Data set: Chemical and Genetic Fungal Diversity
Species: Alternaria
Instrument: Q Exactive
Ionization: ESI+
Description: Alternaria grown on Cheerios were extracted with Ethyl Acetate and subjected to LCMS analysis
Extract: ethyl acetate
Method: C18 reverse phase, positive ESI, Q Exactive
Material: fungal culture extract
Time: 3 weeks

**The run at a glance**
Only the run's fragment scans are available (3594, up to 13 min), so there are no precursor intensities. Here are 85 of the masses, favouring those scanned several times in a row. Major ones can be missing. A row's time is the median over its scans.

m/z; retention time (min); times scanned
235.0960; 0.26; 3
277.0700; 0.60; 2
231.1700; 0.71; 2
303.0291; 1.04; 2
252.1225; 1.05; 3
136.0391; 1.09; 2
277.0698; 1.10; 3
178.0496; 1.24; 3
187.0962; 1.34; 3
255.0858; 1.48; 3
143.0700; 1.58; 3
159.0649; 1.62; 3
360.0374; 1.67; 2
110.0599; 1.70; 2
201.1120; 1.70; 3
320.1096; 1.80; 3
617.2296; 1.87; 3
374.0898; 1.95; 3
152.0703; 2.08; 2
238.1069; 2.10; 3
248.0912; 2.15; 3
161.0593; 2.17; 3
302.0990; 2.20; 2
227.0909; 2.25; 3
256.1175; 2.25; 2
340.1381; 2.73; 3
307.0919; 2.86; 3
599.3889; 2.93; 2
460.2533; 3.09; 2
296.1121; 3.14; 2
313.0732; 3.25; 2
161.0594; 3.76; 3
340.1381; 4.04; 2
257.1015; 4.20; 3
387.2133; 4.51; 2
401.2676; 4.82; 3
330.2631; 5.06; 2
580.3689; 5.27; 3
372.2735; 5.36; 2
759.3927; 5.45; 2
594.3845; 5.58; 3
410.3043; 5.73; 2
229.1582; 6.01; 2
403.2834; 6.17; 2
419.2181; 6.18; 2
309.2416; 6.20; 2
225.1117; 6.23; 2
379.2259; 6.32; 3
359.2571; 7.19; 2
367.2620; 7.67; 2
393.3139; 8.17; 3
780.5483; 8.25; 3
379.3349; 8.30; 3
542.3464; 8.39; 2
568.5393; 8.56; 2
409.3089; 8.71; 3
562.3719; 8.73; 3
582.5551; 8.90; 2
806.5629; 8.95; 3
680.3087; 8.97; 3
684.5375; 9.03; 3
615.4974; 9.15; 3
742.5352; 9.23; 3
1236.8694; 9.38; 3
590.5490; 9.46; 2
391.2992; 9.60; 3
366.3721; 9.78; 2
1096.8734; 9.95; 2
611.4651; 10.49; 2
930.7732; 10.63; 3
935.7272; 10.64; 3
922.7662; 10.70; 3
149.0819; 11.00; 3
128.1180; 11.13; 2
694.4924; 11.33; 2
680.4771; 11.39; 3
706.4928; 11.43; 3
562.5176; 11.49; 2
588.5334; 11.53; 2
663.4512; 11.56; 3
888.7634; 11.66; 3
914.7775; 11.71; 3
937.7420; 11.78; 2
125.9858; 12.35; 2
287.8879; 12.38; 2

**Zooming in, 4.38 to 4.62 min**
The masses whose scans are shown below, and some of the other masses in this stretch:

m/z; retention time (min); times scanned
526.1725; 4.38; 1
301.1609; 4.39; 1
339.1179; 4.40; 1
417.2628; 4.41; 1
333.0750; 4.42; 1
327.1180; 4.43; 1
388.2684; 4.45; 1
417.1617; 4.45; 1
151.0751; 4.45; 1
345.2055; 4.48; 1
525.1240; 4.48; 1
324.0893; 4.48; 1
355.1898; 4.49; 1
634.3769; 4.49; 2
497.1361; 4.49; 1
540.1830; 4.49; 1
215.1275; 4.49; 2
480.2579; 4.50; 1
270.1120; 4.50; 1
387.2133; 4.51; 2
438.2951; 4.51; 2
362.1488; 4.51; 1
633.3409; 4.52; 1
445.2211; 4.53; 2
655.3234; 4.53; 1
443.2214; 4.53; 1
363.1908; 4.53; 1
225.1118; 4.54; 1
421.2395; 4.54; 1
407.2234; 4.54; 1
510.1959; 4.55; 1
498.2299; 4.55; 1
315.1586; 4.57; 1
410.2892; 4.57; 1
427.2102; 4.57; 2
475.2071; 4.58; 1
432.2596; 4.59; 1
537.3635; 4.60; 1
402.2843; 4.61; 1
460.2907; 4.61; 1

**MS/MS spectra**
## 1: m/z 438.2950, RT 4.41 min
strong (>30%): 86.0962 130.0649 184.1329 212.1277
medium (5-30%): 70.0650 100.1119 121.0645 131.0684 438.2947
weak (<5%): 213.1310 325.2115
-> C23H40N3O5+; most likely C23H39N3O5 as [M+H]+. No structure assigned. Likely class: Peptidomimetics.
Peak assignments: m/z 70.0650 C4H8N+; m/z 86.0962 C5H12N+; m/z 100.1119 C6H14N+; m/z 121.0645 C8H9O+; m/z 130.0649 C9H8N+; m/z 184.1329 C10H18NO2+; m/z 212.1277 C11H18NO3+; m/z 325.2115 C17H29N2O4+; m/z 438.2947 precursor

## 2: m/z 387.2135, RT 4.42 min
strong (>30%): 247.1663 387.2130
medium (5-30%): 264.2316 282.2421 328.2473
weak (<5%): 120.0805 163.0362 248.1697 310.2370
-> C21H32NaO5+; most likely C21H32O5 as [M+Na]+. No structure assigned. A better scan would help confirm this.
Possible structures for C21H32O5 [M+Na]+ (probability): Talarolutin B, CC1CC(=O)C2=C(O1)OC1(C)CCC3C(C)(C)C(O)CC(O)C3(C)C1C2 (0.17); Tricycloalternarene E, CC(CO)CCCC(C)C1=CCC2(C)OC3=C(CC12O)C(=O)C(O)CC3 (0.04); Tricycloalternarene 6b, CC(CCC(O)C(C)(C)O)C1=CCC2(C)OC3=C(CC12)C(=O)C(O)CC3 (0.03); Tricycloalternarene 6a, CC(CCC(O)C(C)(C)O)C1=CCC2(C)OC3=C(CC12)C(=O)CCC3O (0.03); something else (0.73)
Peak assignments: m/z 163.0362 C7H8NaO3+; m/z 247.1663 C14H24NaO2+; m/z 387.2130 precursor

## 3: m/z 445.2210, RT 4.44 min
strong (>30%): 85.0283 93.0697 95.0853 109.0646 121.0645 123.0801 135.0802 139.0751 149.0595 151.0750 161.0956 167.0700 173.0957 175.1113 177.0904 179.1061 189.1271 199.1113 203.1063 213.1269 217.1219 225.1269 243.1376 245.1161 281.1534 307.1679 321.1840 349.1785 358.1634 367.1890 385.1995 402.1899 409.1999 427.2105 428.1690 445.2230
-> Composition C25H33O7+; not identified further.
Peak assignments: m/z 85.0283 C4H5O2+; m/z 93.0697 C7H9+; m/z 95.0853 C7H11+; m/z 109.0646 C7H9O+; m/z 121.0645 C8H9O+; m/z 123.0801 C8H11O+; m/z 135.0802 C9H11O+; m/z 139.0751 C8H11O2+; m/z 149.0595 C9H9O2+; m/z 151.0750 C9H11O2+; m/z 161.0956 C11H13O+; m/z 167.0700 C9H11O3+; m/z 173.0957 C12H13O+; m/z 175.1113 C12H15O+; m/z 177.0904 C11H13O2+; m/z 179.1061 C11H15O2+; m/z 189.1271 C13H17O+; m/z 199.1113 C14H15O+; m/z 203.1063 C13H15O2+; m/z 213.1269 C15H17O+; m/z 217.1219 C14H17O2+; m/z 225.1269 C16H17O+; m/z 243.1376 C16H19O2+; m/z 245.1161 C15H17O3+; m/z 281.1534 C19H21O2+; m/z 307.1679 C21H23O2+; m/z 321.1840 C22H25O2+; m/z 349.1785 C23H25O3+; m/z 367.1890 C23H27O4+ (C2H6O3 lost); m/z 385.1995 C23H29O5+ (C2H4O2 lost); m/z 409.1999 C25H29O5+ (2 H2O lost); m/z 427.2105 C25H31O6+ (H2O lost); m/z 445.2230 precursor

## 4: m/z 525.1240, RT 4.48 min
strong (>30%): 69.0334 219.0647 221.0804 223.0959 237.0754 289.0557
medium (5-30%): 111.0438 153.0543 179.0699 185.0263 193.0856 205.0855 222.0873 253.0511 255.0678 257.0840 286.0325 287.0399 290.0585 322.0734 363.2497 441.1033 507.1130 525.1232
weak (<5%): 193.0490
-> Losses from the precursor: H2O to 507.1130. By mass alone: 153.0543 C8H9O3+, 111.0438 C6H7O2+, 69.0334 C4H5O+. Candidate ion formulas, none certain: C24H21N4O10+ 0.25. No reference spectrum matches.

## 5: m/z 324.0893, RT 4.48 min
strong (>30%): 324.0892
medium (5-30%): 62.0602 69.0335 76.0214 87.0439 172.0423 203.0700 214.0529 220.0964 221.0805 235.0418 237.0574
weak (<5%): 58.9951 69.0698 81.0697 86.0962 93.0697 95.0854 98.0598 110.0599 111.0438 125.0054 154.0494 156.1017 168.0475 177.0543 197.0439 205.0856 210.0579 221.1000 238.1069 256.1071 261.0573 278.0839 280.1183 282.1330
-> Tentative composition C15H18NO5S+.
Peak assignments: m/z 58.9951 C2H3S+; m/z 62.0602 C2H8NO+; m/z 69.0335 C4H5O+; m/z 69.0698 C5H9+; m/z 76.0214 C2H6NS+; m/z 81.0697 C6H9+; m/z 86.0962 C5H12N+; m/z 87.0439 C4H7O2+; m/z 93.0697 C7H9+; m/z 95.0854 C7H11+; m/z 98.0598 C5H8NO+; m/z 110.0599 C6H8NO+; m/z 111.0438 C6H7O2+; m/z 125.0054 C6H5OS+; m/z 154.0494 C7H8NO3+; m/z 156.1017 C8H14NO2+; m/z 168.0475 C8H10NOS+; m/z 172.0423 C7H10NO2S+; m/z 177.0543 C10H9O3+; m/z 197.0439 C9H9O5+; m/z 203.0700 C12H11O3+; m/z 205.0856 C12H13O3+; m/z 210.0579 C10H12NO2S+; m/z 214.0529 C9H12NO3S+; m/z 220.0964 C12H14NO3+; m/z 221.0805 C12H13O4+; m/z 235.0418 C12H11O3S+ (C3H7NO2 lost); m/z 237.0574 C12H13O3S+ (C3H5NO2 lost); m/z 238.1069 C12H16NO4+ (C3H2OS lost); m/z 261.0573 C14H13O3S+ (CH5NO2 lost); m/z 278.0839 C14H16NO3S+ (CH2O2 lost); m/z 280.1183 C14H18NO5+ (CS lost); m/z 324.0892 precursor

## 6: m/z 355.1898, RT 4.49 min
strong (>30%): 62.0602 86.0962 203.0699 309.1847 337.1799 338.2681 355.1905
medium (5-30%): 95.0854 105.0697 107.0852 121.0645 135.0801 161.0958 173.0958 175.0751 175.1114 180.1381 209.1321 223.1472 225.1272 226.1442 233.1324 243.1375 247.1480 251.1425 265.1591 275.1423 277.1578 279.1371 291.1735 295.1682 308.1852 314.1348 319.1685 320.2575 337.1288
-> Losses from the precursor: H2O to 337.1799, 2 H2O to 319.1685, CH2O2 to 309.1847, CH2O2 + H2O to 291.1735. By mass alone: 135.0801 C9H11O+, 121.0645 C8H9O+, 107.0852 C8H11+, 105.0697 C8H9+, 95.0854 C7H11+, 86.0962 C5H12N+, 62.0602 C2H8NO+. Often a marker: 86.0962 (leucine or isoleucine immonium); isomers are possible. No formula scored well. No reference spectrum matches.

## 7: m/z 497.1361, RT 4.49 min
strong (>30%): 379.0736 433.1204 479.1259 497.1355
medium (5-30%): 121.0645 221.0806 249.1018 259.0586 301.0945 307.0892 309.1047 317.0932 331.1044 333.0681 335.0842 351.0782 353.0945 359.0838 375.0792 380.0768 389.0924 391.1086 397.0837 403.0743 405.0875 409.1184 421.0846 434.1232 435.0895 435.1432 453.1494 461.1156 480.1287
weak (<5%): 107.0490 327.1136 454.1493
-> Losses from the precursor: H2O to 479.1259, 2 H2O to 461.1156, CH2O2 + H2O to 433.1204, C6H10O5 to 335.0842. Candidate ion formulas, none certain: C25H25N2O7S+ 0.61; C17H29N4O9S2+ 0.13. The first would be C25H24N2O7S as [M+H]+. Assuming C25H25N2O7S+: fragments: 479.1259 C25H23N2O6S+, 461.1156 C25H21N2O5S+, 435.1432 C25H23O7+, 435.0895 C24H19O6S+, 433.1204 C24H21N2O4S+, 421.0846 C22H17N2O5S+, 409.1184 C25H17N2O4+, 403.0743 C22H15N2O4S+, 397.0837 C20H17N2O5S+, 389.0924 C25H13N2O3+, 379.0736 C20H15N2O4S+, 375.0792 C21H15N2O3S+, 359.0838 C21H15N2O2S+, 353.0945 C19H17N2O3S+, 351.0782 C19H15N2O3S+, 335.0842 C19H15N2O2S+, 333.0681 C19H13N2O2S+, 309.1047 C18H17N2OS+, 307.0892 C18H15N2OS+, 249.1018 C16H13N2O+, 221.0806 C12H13O4+, 121.0645 C8H9O+, 107.0490 C7H7O+. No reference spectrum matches.

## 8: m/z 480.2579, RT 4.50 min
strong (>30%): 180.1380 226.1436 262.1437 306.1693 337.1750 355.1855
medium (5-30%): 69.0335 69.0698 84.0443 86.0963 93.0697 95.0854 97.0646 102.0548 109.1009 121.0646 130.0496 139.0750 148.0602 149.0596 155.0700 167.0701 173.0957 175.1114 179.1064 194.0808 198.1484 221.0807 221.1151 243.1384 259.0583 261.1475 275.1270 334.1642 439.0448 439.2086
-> Tentative composition C25H38NO8+.
Peak assignments: m/z 69.0335 C4H5O+; m/z 69.0698 C5H9+; m/z 93.0697 C7H9+; m/z 95.0854 C7H11+; m/z 97.0646 C6H9O+; m/z 109.1009 C8H13+; m/z 121.0646 C8H9O+; m/z 139.0750 C8H11O2+; m/z 149.0596 C9H9O2+; m/z 155.0700 C8H11O3+; m/z 167.0701 C9H11O3+; m/z 173.0957 C12H13O+; m/z 175.1114 C12H15O+; m/z 179.1064 C11H15O2+; m/z 180.1380 C11H18NO+; m/z 194.0808 C10H12NO3+; m/z 198.1484 C11H20NO2+; m/z 221.0807 C12H13O4+; m/z 226.1436 C12H20NO3+; m/z 243.1384 C16H19O2+; m/z 261.1475 C16H21O3+; m/z 262.1437 C15H20NO3+; m/z 275.1270 C16H19O4+; m/z 306.1693 C17H24NO4+; m/z 334.1642 C18H24NO5+

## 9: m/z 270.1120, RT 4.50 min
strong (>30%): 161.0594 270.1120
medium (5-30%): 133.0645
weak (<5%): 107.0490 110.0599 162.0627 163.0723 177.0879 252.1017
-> C16H16NO3+; most likely C16H15NO3 as [M+H]+. No structure assigned.
Peak assignments: m/z 107.0490 C7H7O+; m/z 110.0599 C6H8NO+; m/z 133.0645 C9H9O+; m/z 161.0594 C10H9O2+; m/z 252.1017 C16H14NO2+ (H2O lost); m/z 270.1120 precursor

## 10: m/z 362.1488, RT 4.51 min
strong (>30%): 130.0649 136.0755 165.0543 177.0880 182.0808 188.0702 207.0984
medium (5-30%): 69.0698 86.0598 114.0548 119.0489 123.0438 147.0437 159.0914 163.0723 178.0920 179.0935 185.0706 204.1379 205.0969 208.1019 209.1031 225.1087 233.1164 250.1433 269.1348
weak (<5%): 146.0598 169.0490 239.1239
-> [M+H]+ of C21H19N3O3, probably Indole-3-acetyl-L-tryptophan, O=C(Cc1c[nH]c2ccccc12)NC(Cc1c[nH]c2ccccc12)C(=O)O.
Possible structures for C21H19N3O3 [M+H]+ (probability): Indole-3-acetyl-L-tryptophan, O=C(Cc1c[nH]c2ccccc12)NC(Cc1c[nH]c2ccccc12)C(=O)O (0.71); something else (0.29)
Peak assignments: m/z 69.0698 C5H9+; m/z 86.0598 C4H8NO+; m/z 114.0548 C5H8NO2+; m/z 119.0489 C8H7O+; m/z 123.0438 C7H7O2+; m/z 130.0649 C9H8N+ indolylmethyl (quinolinium); m/z 136.0755 C8H10NO+; m/z 146.0598 C9H8NO+; m/z 147.0437 C9H7O2+; m/z 159.0914 C10H11N2+ tryptophan immonium; m/z 165.0543 C9H9O3+; m/z 182.0808 C9H12NO3+; m/z 185.0706 C11H9N2O+; m/z 188.0702 C11H10NO2+ from *C(Cc1c[nH]c2ccccc12)C(=O)O; m/z 205.0969 C11H13N2O2+ from *NC(Cc1c[nH]c2ccccc12)C(=O)O

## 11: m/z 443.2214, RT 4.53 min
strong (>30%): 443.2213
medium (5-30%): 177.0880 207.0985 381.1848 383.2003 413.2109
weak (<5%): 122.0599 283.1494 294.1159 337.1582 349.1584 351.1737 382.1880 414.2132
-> Tentatively COCOCN(COC)c1nc(N(COC)COC)nc(N(COC)COC)n1 or a related isomer (C16H32N6O7, [M+Na]+). Likely class: Organonitrogen compounds.
Possible structures for C16H32N6O7 [M+Na]+ (probability): COCOCN(COC)c1nc(N(COC)COC)nc(N(COC)COC)n1 (0.27); COCN(COC)c1nc(N(COC)COC)nc(N(COC)COCCO)n1 (in silico) (0.12); something else (0.61)
Peak assignments: m/z 122.0599 C7H8NO+; m/z 283.1494 C10H23N2O7+; m/z 294.1159 C10H17N5NaO4+; m/z 337.1582 C12H22N6NaO4+; m/z 351.1737 C13H24N6NaO4+ (C3H8O3 lost); m/z 381.1848 C14H26N6NaO5+ (C2H6O2 lost); m/z 383.2003 C14H28N6NaO5+ (C2H4O2 lost); m/z 413.2109 C15H30N6NaO6+ (CH2O lost); m/z 443.2213 precursor

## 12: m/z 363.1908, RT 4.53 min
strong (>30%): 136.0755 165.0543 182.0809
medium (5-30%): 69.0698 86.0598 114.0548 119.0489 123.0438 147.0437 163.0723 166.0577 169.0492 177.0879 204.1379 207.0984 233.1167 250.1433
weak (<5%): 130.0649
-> C19H27N2O5+; most likely C19H26N2O5 as [M+H]+. No structure assigned.
Possible structures for C19H26N2O5 [M+H]+ (probability): CC(=O)NC(C)C(=O)NC(Cc1ccc(OCC=C(C)C)cc1)C(=O)O (in silico) (0.21); something else (0.79)
Peak assignments: m/z 69.0698 C5H9+; m/z 86.0598 C4H8NO+; m/z 114.0548 C5H8NO2+; m/z 119.0489 C8H7O+; m/z 123.0438 C7H7O2+; m/z 130.0649 C9H8N+; m/z 136.0755 C8H10NO+; m/z 147.0437 C9H7O2+; m/z 165.0543 C9H9O3+; m/z 169.0492 C8H9O4+; m/z 182.0809 C9H12NO3+; m/z 204.1379 C13H18NO+; m/z 233.1167 C14H17O3+; m/z 250.1433 C14H20NO3+

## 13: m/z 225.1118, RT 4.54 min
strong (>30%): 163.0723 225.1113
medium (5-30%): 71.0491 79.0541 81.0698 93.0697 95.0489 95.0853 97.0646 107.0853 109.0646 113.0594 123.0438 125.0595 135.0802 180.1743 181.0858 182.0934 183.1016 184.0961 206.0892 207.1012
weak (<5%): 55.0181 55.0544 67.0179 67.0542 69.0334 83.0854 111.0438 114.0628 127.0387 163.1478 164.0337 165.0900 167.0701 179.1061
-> C12H17O4+; most likely C12H16O4 as [M+H]+. No structure assigned.
Peak assignments: m/z 55.0181 C3H3O+; m/z 55.0544 C4H7+; m/z 67.0179 C4H3O+; m/z 67.0542 C5H7+; m/z 69.0334 C4H5O+; m/z 71.0491 C4H7O+; m/z 79.0541 C6H7+; m/z 81.0698 C6H9+; m/z 83.0854 C6H11+; m/z 93.0697 C7H9+; m/z 95.0489 C6H7O+; m/z 95.0853 C7H11+; m/z 97.0646 C6H9O+; m/z 107.0853 C8H11+; m/z 109.0646 C7H9O+; m/z 111.0438 C6H7O2+; m/z 113.0594 C6H9O2+; m/z 123.0438 C7H7O2+; m/z 125.0595 C7H9O2+; m/z 127.0387 C6H7O3+ (C6H10O lost); m/z 135.0802 C9H11O+ (C3H6O3 lost); m/z 165.0900 C10H13O2+ (C2H4O2 lost); m/z 167.0701 C9H11O3+ (C3H6O lost); m/z 179.1061 C11H15O2+ (CH2O2 lost); m/z 181.0858 C10H13O3+ (C2H4O lost); m/z 182.0934 C10H14O3+•; m/z 183.1016 C10H15O3+ (C2H2O lost); m/z 207.1012 C12H15O3+ (H2O lost); m/z 225.1113 precursor

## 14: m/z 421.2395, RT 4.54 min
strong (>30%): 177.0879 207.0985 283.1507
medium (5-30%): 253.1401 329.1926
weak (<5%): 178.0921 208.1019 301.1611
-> Appears at about the same time as scan 11, and the two masses fit one molecule, C16H32N6O7, as [M+Na]+ there and [M+H]+ here. [M+H]+ of C16H32N6O7, probably COCOCN(COC)c1nc(N(COC)COC)nc(N(COC)COC)n1.
Possible structures for C16H32N6O7 [M+H]+ (probability): COCOCN(COC)c1nc(N(COC)COC)nc(N(COC)COC)n1 (0.76); something else (0.24)
Peak assignments: m/z 177.0879 C7H9N6+; m/z 207.0985 C8H11N6O+; m/z 301.1611 C11H21N6O4+; m/z 329.1926 C13H25N6O4+ (C3H8O3 lost)

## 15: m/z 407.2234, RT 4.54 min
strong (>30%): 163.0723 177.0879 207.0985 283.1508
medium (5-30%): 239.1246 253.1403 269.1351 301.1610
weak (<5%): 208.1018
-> C15H31N6O7+; most likely C15H30N6O7 as [M+H]+. No structure assigned.
Possible structures for C15H30N6O7 [M+H]+ (probability): COCOCN(COC)c1nc(N(CO)COC)nc(N(COC)COC)n1 (0.49); something else (0.51)
Peak assignments: m/z 163.0723 C6H7N6+; m/z 177.0879 C7H9N6+; m/z 207.0985 C8H11N6O+; m/z 301.1610 C11H21N6O4+

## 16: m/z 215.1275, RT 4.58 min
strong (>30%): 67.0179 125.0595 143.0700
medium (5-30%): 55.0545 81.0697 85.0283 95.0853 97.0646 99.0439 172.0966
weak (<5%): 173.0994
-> Composition C11H19O4+; not identified further.
Peak assignments: m/z 55.0545 C4H7+; m/z 67.0179 C4H3O+; m/z 81.0697 C6H9+; m/z 85.0283 C4H5O2+; m/z 95.0853 C7H11+; m/z 97.0646 C6H9O+; m/z 99.0439 C5H7O2+; m/z 125.0595 C7H9O2+ (C4H10O2 lost); m/z 143.0700 C7H11O3+ (C4H8O lost)

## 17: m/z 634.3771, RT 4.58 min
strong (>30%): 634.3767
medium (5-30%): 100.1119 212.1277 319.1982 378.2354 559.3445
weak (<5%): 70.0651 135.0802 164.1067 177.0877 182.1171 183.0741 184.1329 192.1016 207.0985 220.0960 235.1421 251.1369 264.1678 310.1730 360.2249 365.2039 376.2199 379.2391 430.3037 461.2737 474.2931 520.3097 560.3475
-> C30H53N5NaO8+; most likely C30H53N5O8 as [M+Na]+. No structure assigned.
Peak assignments: m/z 70.0651 C4H8N+; m/z 100.1119 C6H14N+; m/z 135.0802 C9H11O+; m/z 164.1067 C10H14NO+; m/z 177.0877 C9H14NaO2+; m/z 182.1171 C10H16NO2+; m/z 183.0741 C6H12N2NaO3+; m/z 184.1329 C10H18NO2+; m/z 192.1016 C11H14NO2+; m/z 207.0985 C10H16NaO3+; m/z 212.1277 C11H18NO3+; m/z 220.0960 C12H14NO3+; m/z 264.1678 C12H23N3NaO2+; m/z 310.1730 C13H25N3NaO4+; m/z 319.1982 C16H28N2NaO3+; m/z 360.2249 C18H31N3NaO3+; m/z 365.2039 C17H30N2NaO5+; m/z 376.2199 C18H31N3NaO4+; m/z 378.2354 C18H33N3NaO4+; m/z 430.3037 C23H41N3NaO3+; m/z 474.2931 C24H41N3NaO5+; m/z 520.3097 C24H43N5NaO6+; m/z 559.3445 C28H48N4NaO6+ (C2H5NO2 lost); m/z 634.3767 precursor

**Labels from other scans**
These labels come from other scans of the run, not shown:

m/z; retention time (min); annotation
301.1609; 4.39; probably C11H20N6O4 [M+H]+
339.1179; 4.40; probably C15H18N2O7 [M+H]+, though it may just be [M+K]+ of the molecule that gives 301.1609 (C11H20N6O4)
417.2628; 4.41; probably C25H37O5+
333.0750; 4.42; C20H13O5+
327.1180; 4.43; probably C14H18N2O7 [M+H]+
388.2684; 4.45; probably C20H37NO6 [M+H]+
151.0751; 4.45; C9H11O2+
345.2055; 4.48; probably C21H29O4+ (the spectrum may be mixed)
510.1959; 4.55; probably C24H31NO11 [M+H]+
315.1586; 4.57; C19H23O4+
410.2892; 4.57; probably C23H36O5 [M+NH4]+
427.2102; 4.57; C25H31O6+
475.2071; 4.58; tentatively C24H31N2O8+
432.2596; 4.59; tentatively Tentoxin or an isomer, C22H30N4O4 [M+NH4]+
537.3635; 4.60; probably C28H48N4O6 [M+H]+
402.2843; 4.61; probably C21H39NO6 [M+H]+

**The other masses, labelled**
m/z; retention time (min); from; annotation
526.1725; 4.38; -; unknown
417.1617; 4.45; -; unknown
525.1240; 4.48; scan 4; unknown
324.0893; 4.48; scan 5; tentatively C15H18NO5S+
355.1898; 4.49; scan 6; unknown
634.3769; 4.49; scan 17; probably C30H53N5O8 [M+Na]+
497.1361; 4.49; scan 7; unknown
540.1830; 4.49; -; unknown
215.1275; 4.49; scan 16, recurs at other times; C11H19O4+ (perhaps background, or a peak's tail)
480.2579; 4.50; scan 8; tentatively C25H38NO8+
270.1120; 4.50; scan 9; probably C16H15NO3 [M+H]+
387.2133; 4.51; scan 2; probably C21H32O5 [M+Na]+
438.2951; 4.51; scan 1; probably C23H39N3O5 [M+H]+
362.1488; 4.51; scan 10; likely Indole-3-acetyl-L-tryptophan, C21H19N3O3 [M+H]+
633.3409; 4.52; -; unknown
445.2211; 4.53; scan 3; C25H33O7+
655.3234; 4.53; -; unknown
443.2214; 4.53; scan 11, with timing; probably [M+Na]+ of the molecule that gives 421.2395 (likely COCOCN(COC)c1nc(N(COC)COC)nc(N(COC)COC)n1), usually a lab contaminant
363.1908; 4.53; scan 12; probably C19H26N2O5 [M+H]+
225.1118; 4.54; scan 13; probably C12H16O4 [M+H]+
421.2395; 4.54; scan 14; likely COCOCN(COC)c1nc(N(COC)COC)nc(N(COC)COC)n1, C16H32N6O7 [M+H]+, usually a lab contaminant
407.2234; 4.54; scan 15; probably C15H30N6O7 [M+H]+
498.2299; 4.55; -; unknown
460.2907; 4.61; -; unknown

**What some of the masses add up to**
- At 4.54 min, 2 masses probably come from one molecule, likely COCOCN(COC)c1nc(N(COC)COC)nc(N(COC)COC)n1 (C16H32N6O7), usually a lab contaminant: 421.2395 [M+H]+ and 443.2214 [M+Na]+.